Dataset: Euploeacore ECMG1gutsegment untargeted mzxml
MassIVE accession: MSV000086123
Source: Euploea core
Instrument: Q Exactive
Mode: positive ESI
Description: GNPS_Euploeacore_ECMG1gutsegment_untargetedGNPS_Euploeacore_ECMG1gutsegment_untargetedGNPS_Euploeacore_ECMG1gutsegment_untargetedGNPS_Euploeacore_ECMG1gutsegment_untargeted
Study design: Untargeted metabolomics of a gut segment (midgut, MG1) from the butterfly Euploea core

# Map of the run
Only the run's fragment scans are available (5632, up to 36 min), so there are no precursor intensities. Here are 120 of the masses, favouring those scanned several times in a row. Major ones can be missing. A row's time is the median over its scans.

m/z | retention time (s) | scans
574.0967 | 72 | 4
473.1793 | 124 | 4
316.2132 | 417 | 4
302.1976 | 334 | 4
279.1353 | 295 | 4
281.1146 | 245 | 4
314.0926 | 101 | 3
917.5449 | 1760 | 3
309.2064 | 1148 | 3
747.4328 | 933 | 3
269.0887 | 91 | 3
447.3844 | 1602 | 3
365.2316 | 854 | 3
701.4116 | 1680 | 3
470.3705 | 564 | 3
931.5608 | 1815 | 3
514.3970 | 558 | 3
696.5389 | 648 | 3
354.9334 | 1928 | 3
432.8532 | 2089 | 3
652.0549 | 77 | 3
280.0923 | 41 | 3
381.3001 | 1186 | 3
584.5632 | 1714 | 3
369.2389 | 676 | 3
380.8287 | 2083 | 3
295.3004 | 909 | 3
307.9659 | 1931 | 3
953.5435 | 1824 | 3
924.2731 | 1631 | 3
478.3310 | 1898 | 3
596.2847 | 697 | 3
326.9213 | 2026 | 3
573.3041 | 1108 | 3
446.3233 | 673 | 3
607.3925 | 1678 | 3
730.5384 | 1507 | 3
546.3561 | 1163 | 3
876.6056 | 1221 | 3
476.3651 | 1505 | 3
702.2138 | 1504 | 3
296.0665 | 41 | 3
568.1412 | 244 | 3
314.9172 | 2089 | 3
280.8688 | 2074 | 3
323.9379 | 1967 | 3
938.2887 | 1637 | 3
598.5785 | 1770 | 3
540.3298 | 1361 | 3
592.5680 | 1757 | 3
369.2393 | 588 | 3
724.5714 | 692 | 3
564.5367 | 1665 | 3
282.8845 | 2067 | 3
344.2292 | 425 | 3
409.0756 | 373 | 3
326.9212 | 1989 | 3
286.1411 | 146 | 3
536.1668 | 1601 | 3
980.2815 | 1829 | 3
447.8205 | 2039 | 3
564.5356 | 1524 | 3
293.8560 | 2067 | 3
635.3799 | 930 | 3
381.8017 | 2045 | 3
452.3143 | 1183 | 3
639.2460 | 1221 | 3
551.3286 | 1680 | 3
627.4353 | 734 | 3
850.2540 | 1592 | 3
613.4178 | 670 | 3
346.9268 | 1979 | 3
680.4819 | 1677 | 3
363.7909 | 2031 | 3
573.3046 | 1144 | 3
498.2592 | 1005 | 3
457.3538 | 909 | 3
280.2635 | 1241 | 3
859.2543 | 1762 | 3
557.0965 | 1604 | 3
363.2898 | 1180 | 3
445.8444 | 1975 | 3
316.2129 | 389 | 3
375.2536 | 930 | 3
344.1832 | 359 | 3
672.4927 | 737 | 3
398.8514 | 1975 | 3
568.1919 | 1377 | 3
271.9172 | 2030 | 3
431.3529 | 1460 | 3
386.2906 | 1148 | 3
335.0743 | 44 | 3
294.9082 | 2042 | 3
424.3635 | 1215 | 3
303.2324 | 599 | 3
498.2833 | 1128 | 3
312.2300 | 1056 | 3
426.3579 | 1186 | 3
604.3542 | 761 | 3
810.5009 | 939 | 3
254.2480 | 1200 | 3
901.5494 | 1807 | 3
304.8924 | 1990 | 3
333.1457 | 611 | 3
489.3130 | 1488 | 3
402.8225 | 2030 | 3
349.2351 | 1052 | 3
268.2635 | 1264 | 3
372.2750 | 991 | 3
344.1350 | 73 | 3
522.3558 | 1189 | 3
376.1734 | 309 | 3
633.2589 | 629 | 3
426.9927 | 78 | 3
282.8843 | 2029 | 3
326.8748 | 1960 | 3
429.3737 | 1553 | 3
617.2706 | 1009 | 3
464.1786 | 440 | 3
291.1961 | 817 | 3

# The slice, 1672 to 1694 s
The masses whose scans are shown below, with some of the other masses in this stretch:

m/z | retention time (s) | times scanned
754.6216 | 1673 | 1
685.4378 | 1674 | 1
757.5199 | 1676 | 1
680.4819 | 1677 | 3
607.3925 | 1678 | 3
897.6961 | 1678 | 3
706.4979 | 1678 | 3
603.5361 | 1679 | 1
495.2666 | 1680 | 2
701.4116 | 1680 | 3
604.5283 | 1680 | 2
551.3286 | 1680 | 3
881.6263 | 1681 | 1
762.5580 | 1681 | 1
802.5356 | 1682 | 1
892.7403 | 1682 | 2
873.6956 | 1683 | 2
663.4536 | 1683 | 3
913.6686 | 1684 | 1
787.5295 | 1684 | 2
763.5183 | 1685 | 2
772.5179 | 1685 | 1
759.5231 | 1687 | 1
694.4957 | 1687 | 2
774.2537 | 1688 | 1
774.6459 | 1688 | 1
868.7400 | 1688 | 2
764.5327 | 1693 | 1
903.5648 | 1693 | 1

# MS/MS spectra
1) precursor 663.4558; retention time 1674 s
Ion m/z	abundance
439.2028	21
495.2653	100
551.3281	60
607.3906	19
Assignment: C42H63O4P, seen as [M+H]+. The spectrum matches Tris(2,4-di-tert-butylphenyl)phosphate, CC(C)(C)c1ccc(OP(=O)(Oc2ccc(C(C)(C)C)cc2C(C)(C)C)Oc2ccc(C(C)(C)C)cc2C(C)(C)C)c(C(C)(C)C)c1 (MSI level 2).
Annotated peaks: 439.2028 = C26H32O4P+; 495.2653 = C30H40O4P+; 551.3281 = C34H48O4P+; 607.3906 = C38H56O4P+ loss of C4H8

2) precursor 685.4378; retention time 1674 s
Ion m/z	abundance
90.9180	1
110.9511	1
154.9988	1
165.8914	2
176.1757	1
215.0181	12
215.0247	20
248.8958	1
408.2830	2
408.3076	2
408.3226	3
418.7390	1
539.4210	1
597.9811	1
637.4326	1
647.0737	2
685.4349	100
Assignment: Ion formula C42H63NaO4P+; adduct and structure open. Another ion of the same compound would help confirm this.

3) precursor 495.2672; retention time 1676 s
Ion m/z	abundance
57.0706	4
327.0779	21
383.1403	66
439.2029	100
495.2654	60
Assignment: Tentatively tris(4-tert-butylphenyl) phosphate, CC(C)(C)c1ccc(OP(=O)(Oc2ccc(C(C)(C)C)cc2)Oc2ccc(C(C)(C)C)cc2)cc1 (C30H39O4P, [M+H]+). Confidence 0.53. Class: Organic phosphoric acids and derivatives.
Annotated peaks: 57.0706 = C4H9+; 327.0779 = C18H16O4P+; 383.1403 = C22H24O4P+; 439.2029 = C26H32O4P+ loss of C4H8; 495.2654 = C30H40O4P+ (precursor)
Structure candidates for C30H39O4P [M+H]+, most likely first: tris(4-tert-butylphenyl) phosphate, CC(C)(C)c1ccc(OP(=O)(Oc2ccc(C(C)(C)C)cc2)Oc2ccc(C(C)(C)C)cc2)cc1 (53%); Tris(tert-butylphenyl) phosphate, CC(C)(C)c1ccccc1OP(=O)(Oc1ccccc1C(C)(C)C)Oc1ccccc1C(C)(C)C (9%); tris[4-(2-methylpropyl)phenyl] phosphate, CC(C)Cc1ccc(OP(=O)(Oc2ccc(CC(C)C)cc2)Oc2ccc(CC(C)C)cc2)cc1 (6%); other (32%)

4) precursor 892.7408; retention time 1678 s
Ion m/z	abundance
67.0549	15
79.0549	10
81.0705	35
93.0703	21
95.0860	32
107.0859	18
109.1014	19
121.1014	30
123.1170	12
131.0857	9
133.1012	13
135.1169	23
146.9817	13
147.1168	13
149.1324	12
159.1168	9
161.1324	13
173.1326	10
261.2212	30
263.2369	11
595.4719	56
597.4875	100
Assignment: [M+NH4]+ of TG 54:8, C57H94O6 (rule-based lipid annotation).
Annotated peaks: 67.0549 = C5H7+; 79.0549 = C6H7+; 81.0705 = C6H9+; 93.0703 = C7H9+; 95.0860 = C7H11+; 107.0859 = C8H11+; 109.1014 = C8H13+; 121.1014 = C9H13+; 123.1170 = C9H15+; 131.0857 = C10H11+; 133.1012 = C10H13+; 135.1169 = C10H15+; 147.1168 = C11H15+; 149.1324 = C11H17+; 159.1168 = C12H15+; 161.1324 = C12H17+; 173.1326 = C13H17+; 261.2212 = C18H29O+; 263.2369 = C18H31O+; 595.4719 = C39H63O4+; 597.4875 = C39H65O4+

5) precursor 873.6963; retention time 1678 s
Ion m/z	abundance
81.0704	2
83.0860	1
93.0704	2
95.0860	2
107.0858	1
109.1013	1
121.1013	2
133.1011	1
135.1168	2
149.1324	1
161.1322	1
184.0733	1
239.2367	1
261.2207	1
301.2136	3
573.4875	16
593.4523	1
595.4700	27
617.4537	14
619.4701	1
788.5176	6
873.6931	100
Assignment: C55H94NaO6+; most likely C55H94O6 as [M+Na]+. No structure assigned. Confidence 0.97. Class: Glycerolipids.
Annotated peaks: 81.0704 = C6H9+; 83.0860 = C6H11+; 93.0704 = C7H9+; 95.0860 = C7H11+; 107.0858 = C8H11+; 109.1013 = C8H13+; 121.1013 = C9H13+; 135.1168 = C10H15+; 301.2136 = C18H30NaO2+; 617.4537 = C39H62NaO4+; 873.6931 = C55H94NaO6+ (precursor)

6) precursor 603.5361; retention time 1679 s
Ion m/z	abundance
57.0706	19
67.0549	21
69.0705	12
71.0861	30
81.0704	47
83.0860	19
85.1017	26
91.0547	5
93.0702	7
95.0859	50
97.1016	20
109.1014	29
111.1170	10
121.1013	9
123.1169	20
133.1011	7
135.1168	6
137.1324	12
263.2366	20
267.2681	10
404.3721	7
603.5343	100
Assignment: C39H71O4+; most likely C39H72O5 as [M+H-H2O]+. No structure assigned. Confidence 0.84.
Annotated peaks: 57.0706 = C4H9+; 67.0549 = C5H7+; 69.0705 = C5H9+; 71.0861 = C5H11+; 81.0704 = C6H9+; 83.0860 = C6H11+; 85.1017 = C6H13+; 91.0547 = C7H7+; 93.0702 = C7H9+; 95.0859 = C7H11+; 97.1016 = C7H13+; 109.1014 = C8H13+; 111.1170 = C8H15+; 121.1013 = C9H13+; 123.1169 = C9H15+; 133.1011 = C10H13+; 135.1168 = C10H15+; 137.1324 = C10H17+; 263.2366 = C18H31O+; 267.2681 = C18H35O+; 603.5343 = C39H71O4+ (precursor)

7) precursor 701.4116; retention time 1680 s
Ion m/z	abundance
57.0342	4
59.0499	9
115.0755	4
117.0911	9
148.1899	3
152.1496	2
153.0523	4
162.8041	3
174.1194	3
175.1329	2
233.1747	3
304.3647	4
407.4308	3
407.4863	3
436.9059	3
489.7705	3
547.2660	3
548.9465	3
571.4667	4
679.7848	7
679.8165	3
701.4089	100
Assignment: Tentative composition C42H63KO4P+. Another ion of the same compound would help confirm this.

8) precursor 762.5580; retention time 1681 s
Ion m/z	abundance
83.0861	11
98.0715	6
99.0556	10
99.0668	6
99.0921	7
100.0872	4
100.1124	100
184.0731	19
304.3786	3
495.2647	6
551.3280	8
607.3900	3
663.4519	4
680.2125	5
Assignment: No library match. No confident formula. Fragments with one fitting formula: 100.1124 C6H14N+, 99.0921 C5H11N2+, 99.0556 C4H7N2O+, 83.0861 C6H11+.

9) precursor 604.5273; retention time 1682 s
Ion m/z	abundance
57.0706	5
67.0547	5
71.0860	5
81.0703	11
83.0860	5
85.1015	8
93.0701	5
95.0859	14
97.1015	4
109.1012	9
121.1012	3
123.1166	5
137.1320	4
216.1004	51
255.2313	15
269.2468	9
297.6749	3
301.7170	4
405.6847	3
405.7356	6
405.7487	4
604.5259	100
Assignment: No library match. No confident formula. Fragments with one fitting formula: 137.1320 C10H17+, 123.1166 C9H15+, 121.1012 C9H13+, 109.1012 C8H13+, 97.1015 C7H13+, 95.0859 C7H11+, 93.0701 C7H9+, 85.1015 C6H13+, 83.0860 C6H11+, 81.0703 C6H9+, 71.0860 C5H11+, 67.0547 C5H7+, 57.0706 C4H9+.

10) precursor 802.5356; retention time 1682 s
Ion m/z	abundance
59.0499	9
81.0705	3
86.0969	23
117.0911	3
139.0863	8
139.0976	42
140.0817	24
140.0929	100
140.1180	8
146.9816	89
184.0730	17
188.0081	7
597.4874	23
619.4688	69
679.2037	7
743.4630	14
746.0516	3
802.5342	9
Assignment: Tentative composition C44H78NNaO8P+. Confidence 0.75. Class: Glycerophospholipids.
Annotated peaks: 59.0499 = C3H7O+; 86.0969 = C5H12N+; 146.9816 = C2H5NaO4P+; 188.0081 = C4H8NNaO4P+; 743.4630 = C41H69NaO8P+ loss of C3H9N; 802.5342 = C44H78NNaO8P+ (precursor)

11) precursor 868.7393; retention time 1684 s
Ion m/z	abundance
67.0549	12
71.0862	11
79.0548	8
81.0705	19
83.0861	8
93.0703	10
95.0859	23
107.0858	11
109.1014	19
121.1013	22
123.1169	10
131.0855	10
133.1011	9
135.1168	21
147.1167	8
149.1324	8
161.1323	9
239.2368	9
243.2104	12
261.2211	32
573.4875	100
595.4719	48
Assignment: [M+NH4]+ of TG 52:6, C55H94O6 (rule-based lipid annotation). Sum composition; the individual chains are not resolved.
Annotated peaks: 67.0549 = C5H7+; 71.0862 = C5H11+; 79.0548 = C6H7+; 81.0705 = C6H9+; 83.0861 = C6H11+; 93.0703 = C7H9+; 95.0859 = C7H11+; 107.0858 = C8H11+; 109.1014 = C8H13+; 121.1013 = C9H13+; 123.1169 = C9H15+; 131.0855 = C10H11+; 133.1011 = C10H13+; 135.1168 = C10H15+; 147.1167 = C11H15+; 149.1324 = C11H17+; 161.1323 = C12H17+; 239.2368 = C16H31O+; 243.2104 = C18H27+; 261.2211 = C18H29O+; 573.4875 = C37H65O4+; 595.4719 = C39H63O4+

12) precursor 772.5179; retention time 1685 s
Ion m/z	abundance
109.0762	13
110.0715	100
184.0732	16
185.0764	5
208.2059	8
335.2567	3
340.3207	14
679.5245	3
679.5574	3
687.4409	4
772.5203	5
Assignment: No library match. No confident formula. Fragments with one fitting formula: 110.0715 C5H8N3+, 109.0762 C6H9N2+.

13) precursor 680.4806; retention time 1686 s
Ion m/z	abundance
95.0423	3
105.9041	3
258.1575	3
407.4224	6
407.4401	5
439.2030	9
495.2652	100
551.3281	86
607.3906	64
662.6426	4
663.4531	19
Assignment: Tentatively Tris(2,4-di-tert-butylphenyl)phosphate, CC(C)(C)c1ccc(OP(=O)(Oc2ccc(C(C)(C)C)cc2C(C)(C)C)Oc2ccc(C(C)(C)C)cc2C(C)(C)C)c(C(C)(C)C)c1 (C42H63O4P, [M+NH4]+). Confidence 0.68. Class: Organic phosphoric acids and derivatives.
Annotated peaks: 439.2030 = C26H32O4P+; 495.2652 = C30H40O4P+; 551.3281 = C34H48O4P+; 607.3906 = C38H56O4P+ loss of C4H11N; 663.4531 = C42H64O4P+ loss of NH3
Structure candidates for C42H63O4P [M+NH4]+, most likely first: Tris(2,4-di-tert-butylphenyl)phosphate, CC(C)(C)c1ccc(OP(=O)(Oc2ccc(C(C)(C)C)cc2C(C)(C)C)Oc2ccc(C(C)(C)C)cc2C(C)(C)C)c(C(C)(C)C)c1 (68%); tris(3,5-ditert-butylphenyl) phosphate, CC(C)(C)c1cc(OP(=O)(Oc2cc(C(C)(C)C)cc(C(C)(C)C)c2)Oc2cc(C(C)(C)C)cc(C(C)(C)C)c2)cc(C(C)(C)C)c1 (4%); other (28%)

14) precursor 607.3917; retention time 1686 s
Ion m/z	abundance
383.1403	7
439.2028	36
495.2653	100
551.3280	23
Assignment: C38H56O4P+; most likely C38H55O4P as [M+H]+. No structure assigned. Confidence 0.88. Class: Organic phosphoric acids and derivatives.
Annotated peaks: 383.1403 = C22H24O4P+; 439.2028 = C26H32O4P+; 495.2653 = C30H40O4P+; 551.3280 = C34H48O4P+ loss of C4H8
Structure candidates for C38H55O4P [M+H]+, most likely first: CC(C)(C)c1ccc(OP(=O)(Oc2ccc(C(C)(C)C)cc2C(C)(C)C)Oc2ccc(C(C)(C)C)cc2C(C)(C)C)cc1 (in silico) (16%); (2-tert-butylphenyl) bis(2,4-ditert-butylphenyl) phosphate, CC(C)(C)c1ccc(OP(=O)(Oc2ccccc2C(C)(C)C)Oc2ccc(C(C)(C)C)cc2C(C)(C)C)c(C(C)(C)C)c1 (4%); other (80%)

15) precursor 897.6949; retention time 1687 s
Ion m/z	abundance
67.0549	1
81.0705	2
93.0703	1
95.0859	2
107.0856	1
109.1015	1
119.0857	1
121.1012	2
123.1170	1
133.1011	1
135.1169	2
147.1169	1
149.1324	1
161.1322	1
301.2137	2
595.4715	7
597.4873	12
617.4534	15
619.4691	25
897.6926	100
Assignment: C57H94NaO6+; most likely C57H94O6 as [M+Na]+. No structure assigned. Confidence 0.93.
Annotated peaks: 67.0549 = C5H7+; 81.0705 = C6H9+; 93.0703 = C7H9+; 95.0859 = C7H11+; 109.1015 = C8H13+; 121.1012 = C9H13+; 135.1169 = C10H15+; 301.2137 = C18H30NaO2+; 617.4534 = C39H62NaO4+; 619.4691 = C39H64NaO4+; 897.6926 = C57H94NaO6+ (precursor)

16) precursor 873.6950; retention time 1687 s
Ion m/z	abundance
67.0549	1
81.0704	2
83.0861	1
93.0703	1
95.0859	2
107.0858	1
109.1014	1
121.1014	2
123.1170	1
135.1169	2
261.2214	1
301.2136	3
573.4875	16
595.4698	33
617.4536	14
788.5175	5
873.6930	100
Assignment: C55H94NaO6+; most likely C55H94O6 as [M+Na]+. No structure assigned. Confidence 0.97. Class: Glycerolipids.
Annotated peaks: 81.0704 = C6H9+; 93.0703 = C7H9+; 95.0859 = C7H11+; 107.0858 = C8H11+; 121.1014 = C9H13+; 135.1169 = C10H15+; 301.2136 = C18H30NaO2+; 595.4698 = C37H64NaO4+; 617.4536 = C39H62NaO4+; 873.6930 = C55H94NaO6+ (precursor)

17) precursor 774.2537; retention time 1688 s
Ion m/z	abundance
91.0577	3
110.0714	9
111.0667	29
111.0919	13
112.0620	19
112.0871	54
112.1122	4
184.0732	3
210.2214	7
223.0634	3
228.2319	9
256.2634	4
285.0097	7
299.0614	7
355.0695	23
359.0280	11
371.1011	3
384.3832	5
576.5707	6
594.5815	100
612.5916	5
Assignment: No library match. No confident formula. Fragments with one fitting formula: 112.0871 C5H10N3+, 111.0919 C6H11N2+, 111.0667 C4H7N4+, 110.0714 C5H8N3+.

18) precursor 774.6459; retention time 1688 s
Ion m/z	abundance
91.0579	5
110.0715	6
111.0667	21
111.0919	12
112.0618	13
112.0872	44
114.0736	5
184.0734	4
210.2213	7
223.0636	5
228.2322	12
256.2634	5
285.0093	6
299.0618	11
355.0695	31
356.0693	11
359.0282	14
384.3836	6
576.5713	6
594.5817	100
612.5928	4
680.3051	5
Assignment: Likely the lipid HexCer 38:0;O3 (C44H87NO9, [M+H]+).

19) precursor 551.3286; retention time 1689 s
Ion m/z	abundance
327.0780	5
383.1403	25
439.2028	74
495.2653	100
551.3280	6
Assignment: Tentatively bis(2,4-ditert-butylphenyl) phenyl phosphate, CC(C)(C)c1ccc(OP(=O)(Oc2ccccc2)Oc2ccc(C(C)(C)C)cc2C(C)(C)C)c(C(C)(C)C)c1 (C34H47O4P, [M+H]+). Confidence 0.55. Class: Organic phosphoric acids and derivatives.
Annotated peaks: 327.0780 = C18H16O4P+; 383.1403 = C22H24O4P+; 439.2028 = C26H32O4P+; 495.2653 = C30H40O4P+ loss of C4H8; 551.3280 = C34H48O4P+ (precursor)
Structure candidates for C34H47O4P [M+H]+, most likely first: bis(2,4-ditert-butylphenyl) phenyl phosphate, CC(C)(C)c1ccc(OP(=O)(Oc2ccccc2)Oc2ccc(C(C)(C)C)cc2C(C)(C)C)c(C(C)(C)C)c1 (55%); other (45%)

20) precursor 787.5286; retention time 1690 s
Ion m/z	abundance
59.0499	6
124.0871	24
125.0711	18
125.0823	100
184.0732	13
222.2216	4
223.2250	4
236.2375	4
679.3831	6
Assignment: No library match. No confident formula. Fragments with one fitting formula: 125.0823 C5H9N4+, 125.0711 C6H9N2O+, 124.0871 C6H10N3+, 59.0499 C3H7O+.

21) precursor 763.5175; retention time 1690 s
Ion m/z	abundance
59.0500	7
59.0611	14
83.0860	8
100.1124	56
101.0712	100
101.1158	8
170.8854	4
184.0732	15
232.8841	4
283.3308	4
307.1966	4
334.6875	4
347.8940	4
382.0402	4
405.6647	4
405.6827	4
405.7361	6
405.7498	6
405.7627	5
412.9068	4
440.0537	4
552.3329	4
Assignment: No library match. No confident formula. Fragments with one fitting formula: 101.0712 C4H9N2O+, 100.1124 C6H14N+, 83.0860 C6H11+, 59.0611 C2H7N2+, 59.0500 C3H7O+.

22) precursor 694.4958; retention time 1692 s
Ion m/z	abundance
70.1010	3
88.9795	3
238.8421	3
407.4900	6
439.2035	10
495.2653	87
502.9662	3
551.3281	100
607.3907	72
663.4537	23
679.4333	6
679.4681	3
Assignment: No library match. Candidate ion formulas, none certain: C36H74NO7P2+, score 0.36. Precursor loses CH5N to 663.4537.

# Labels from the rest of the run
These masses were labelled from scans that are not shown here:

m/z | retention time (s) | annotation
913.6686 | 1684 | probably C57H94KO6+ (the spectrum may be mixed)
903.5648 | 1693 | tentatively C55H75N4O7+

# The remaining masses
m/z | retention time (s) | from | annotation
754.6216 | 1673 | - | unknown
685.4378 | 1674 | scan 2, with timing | probably [M+Na]+ of the molecule that gives 680.4819 (tentatively Tris(2,4-di-tert-butylphenyl)phosphate), usually a lab contaminant
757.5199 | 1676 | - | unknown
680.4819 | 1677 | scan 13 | tentatively Tris(2,4-di-tert-butylphenyl)phosphate, C42H63O4P [M+NH4]+, usually a lab contaminant
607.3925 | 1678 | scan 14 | probably C38H55O4P [M+H]+
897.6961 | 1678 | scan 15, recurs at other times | probably C57H94O6 [M+Na]+ (perhaps background, or a peak's tail)
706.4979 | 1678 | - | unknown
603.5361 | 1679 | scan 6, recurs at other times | probably C39H72O5 [M+H-H2O]+ (perhaps background, or a peak's tail)
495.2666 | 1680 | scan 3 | tentatively tris(4-tert-butylphenyl) phosphate, C30H39O4P [M+H]+, usually a lab contaminant
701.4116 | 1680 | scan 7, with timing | probably [M+K]+ of the molecule that gives 680.4819 (tentatively Tris(2,4-di-tert-butylphenyl)phosphate), usually a lab contaminant
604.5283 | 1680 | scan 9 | unknown
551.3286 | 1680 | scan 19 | tentatively bis(2,4-ditert-butylphenyl) phenyl phosphate, C34H47O4P [M+H]+, usually a lab contaminant
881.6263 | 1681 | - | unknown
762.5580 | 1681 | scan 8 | unknown
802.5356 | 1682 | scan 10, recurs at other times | tentatively C44H78NNaO8P+ (perhaps background, or a peak's tail)
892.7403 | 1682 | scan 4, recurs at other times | TG 54:8, C57H94O6 [M+NH4]+ (perhaps background, or a peak's tail)
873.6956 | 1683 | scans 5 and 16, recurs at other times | probably C55H94O6 [M+Na]+ (perhaps background, or a peak's tail)
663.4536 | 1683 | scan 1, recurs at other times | putatively Tris(2,4-di-tert-butylphenyl)phosphate, C42H63O4P [M+H]+, usually a lab contaminant (perhaps background, or a peak's tail)
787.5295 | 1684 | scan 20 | unknown
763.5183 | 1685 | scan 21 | unknown
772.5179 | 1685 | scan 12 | unknown
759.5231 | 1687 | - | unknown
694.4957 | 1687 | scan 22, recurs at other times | unknown (perhaps background, or a peak's tail)
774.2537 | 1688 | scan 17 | unknown
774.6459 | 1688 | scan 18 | likely HexCer 38:0;O3, C44H87NO9 [M+H]+
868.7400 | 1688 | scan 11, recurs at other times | TG 52:6, C55H94O6 [M+NH4]+ (perhaps background, or a peak's tail)
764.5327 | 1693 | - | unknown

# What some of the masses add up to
- At 1677 s, 3 masses probably come from one molecule, tentatively Tris(2,4-di-tert-butylphenyl)phosphate (C42H63O4P), usually a lab contaminant: 680.4819 [M+NH4]+, 685.4378 [M+Na]+ and 701.4116 [M+K]+.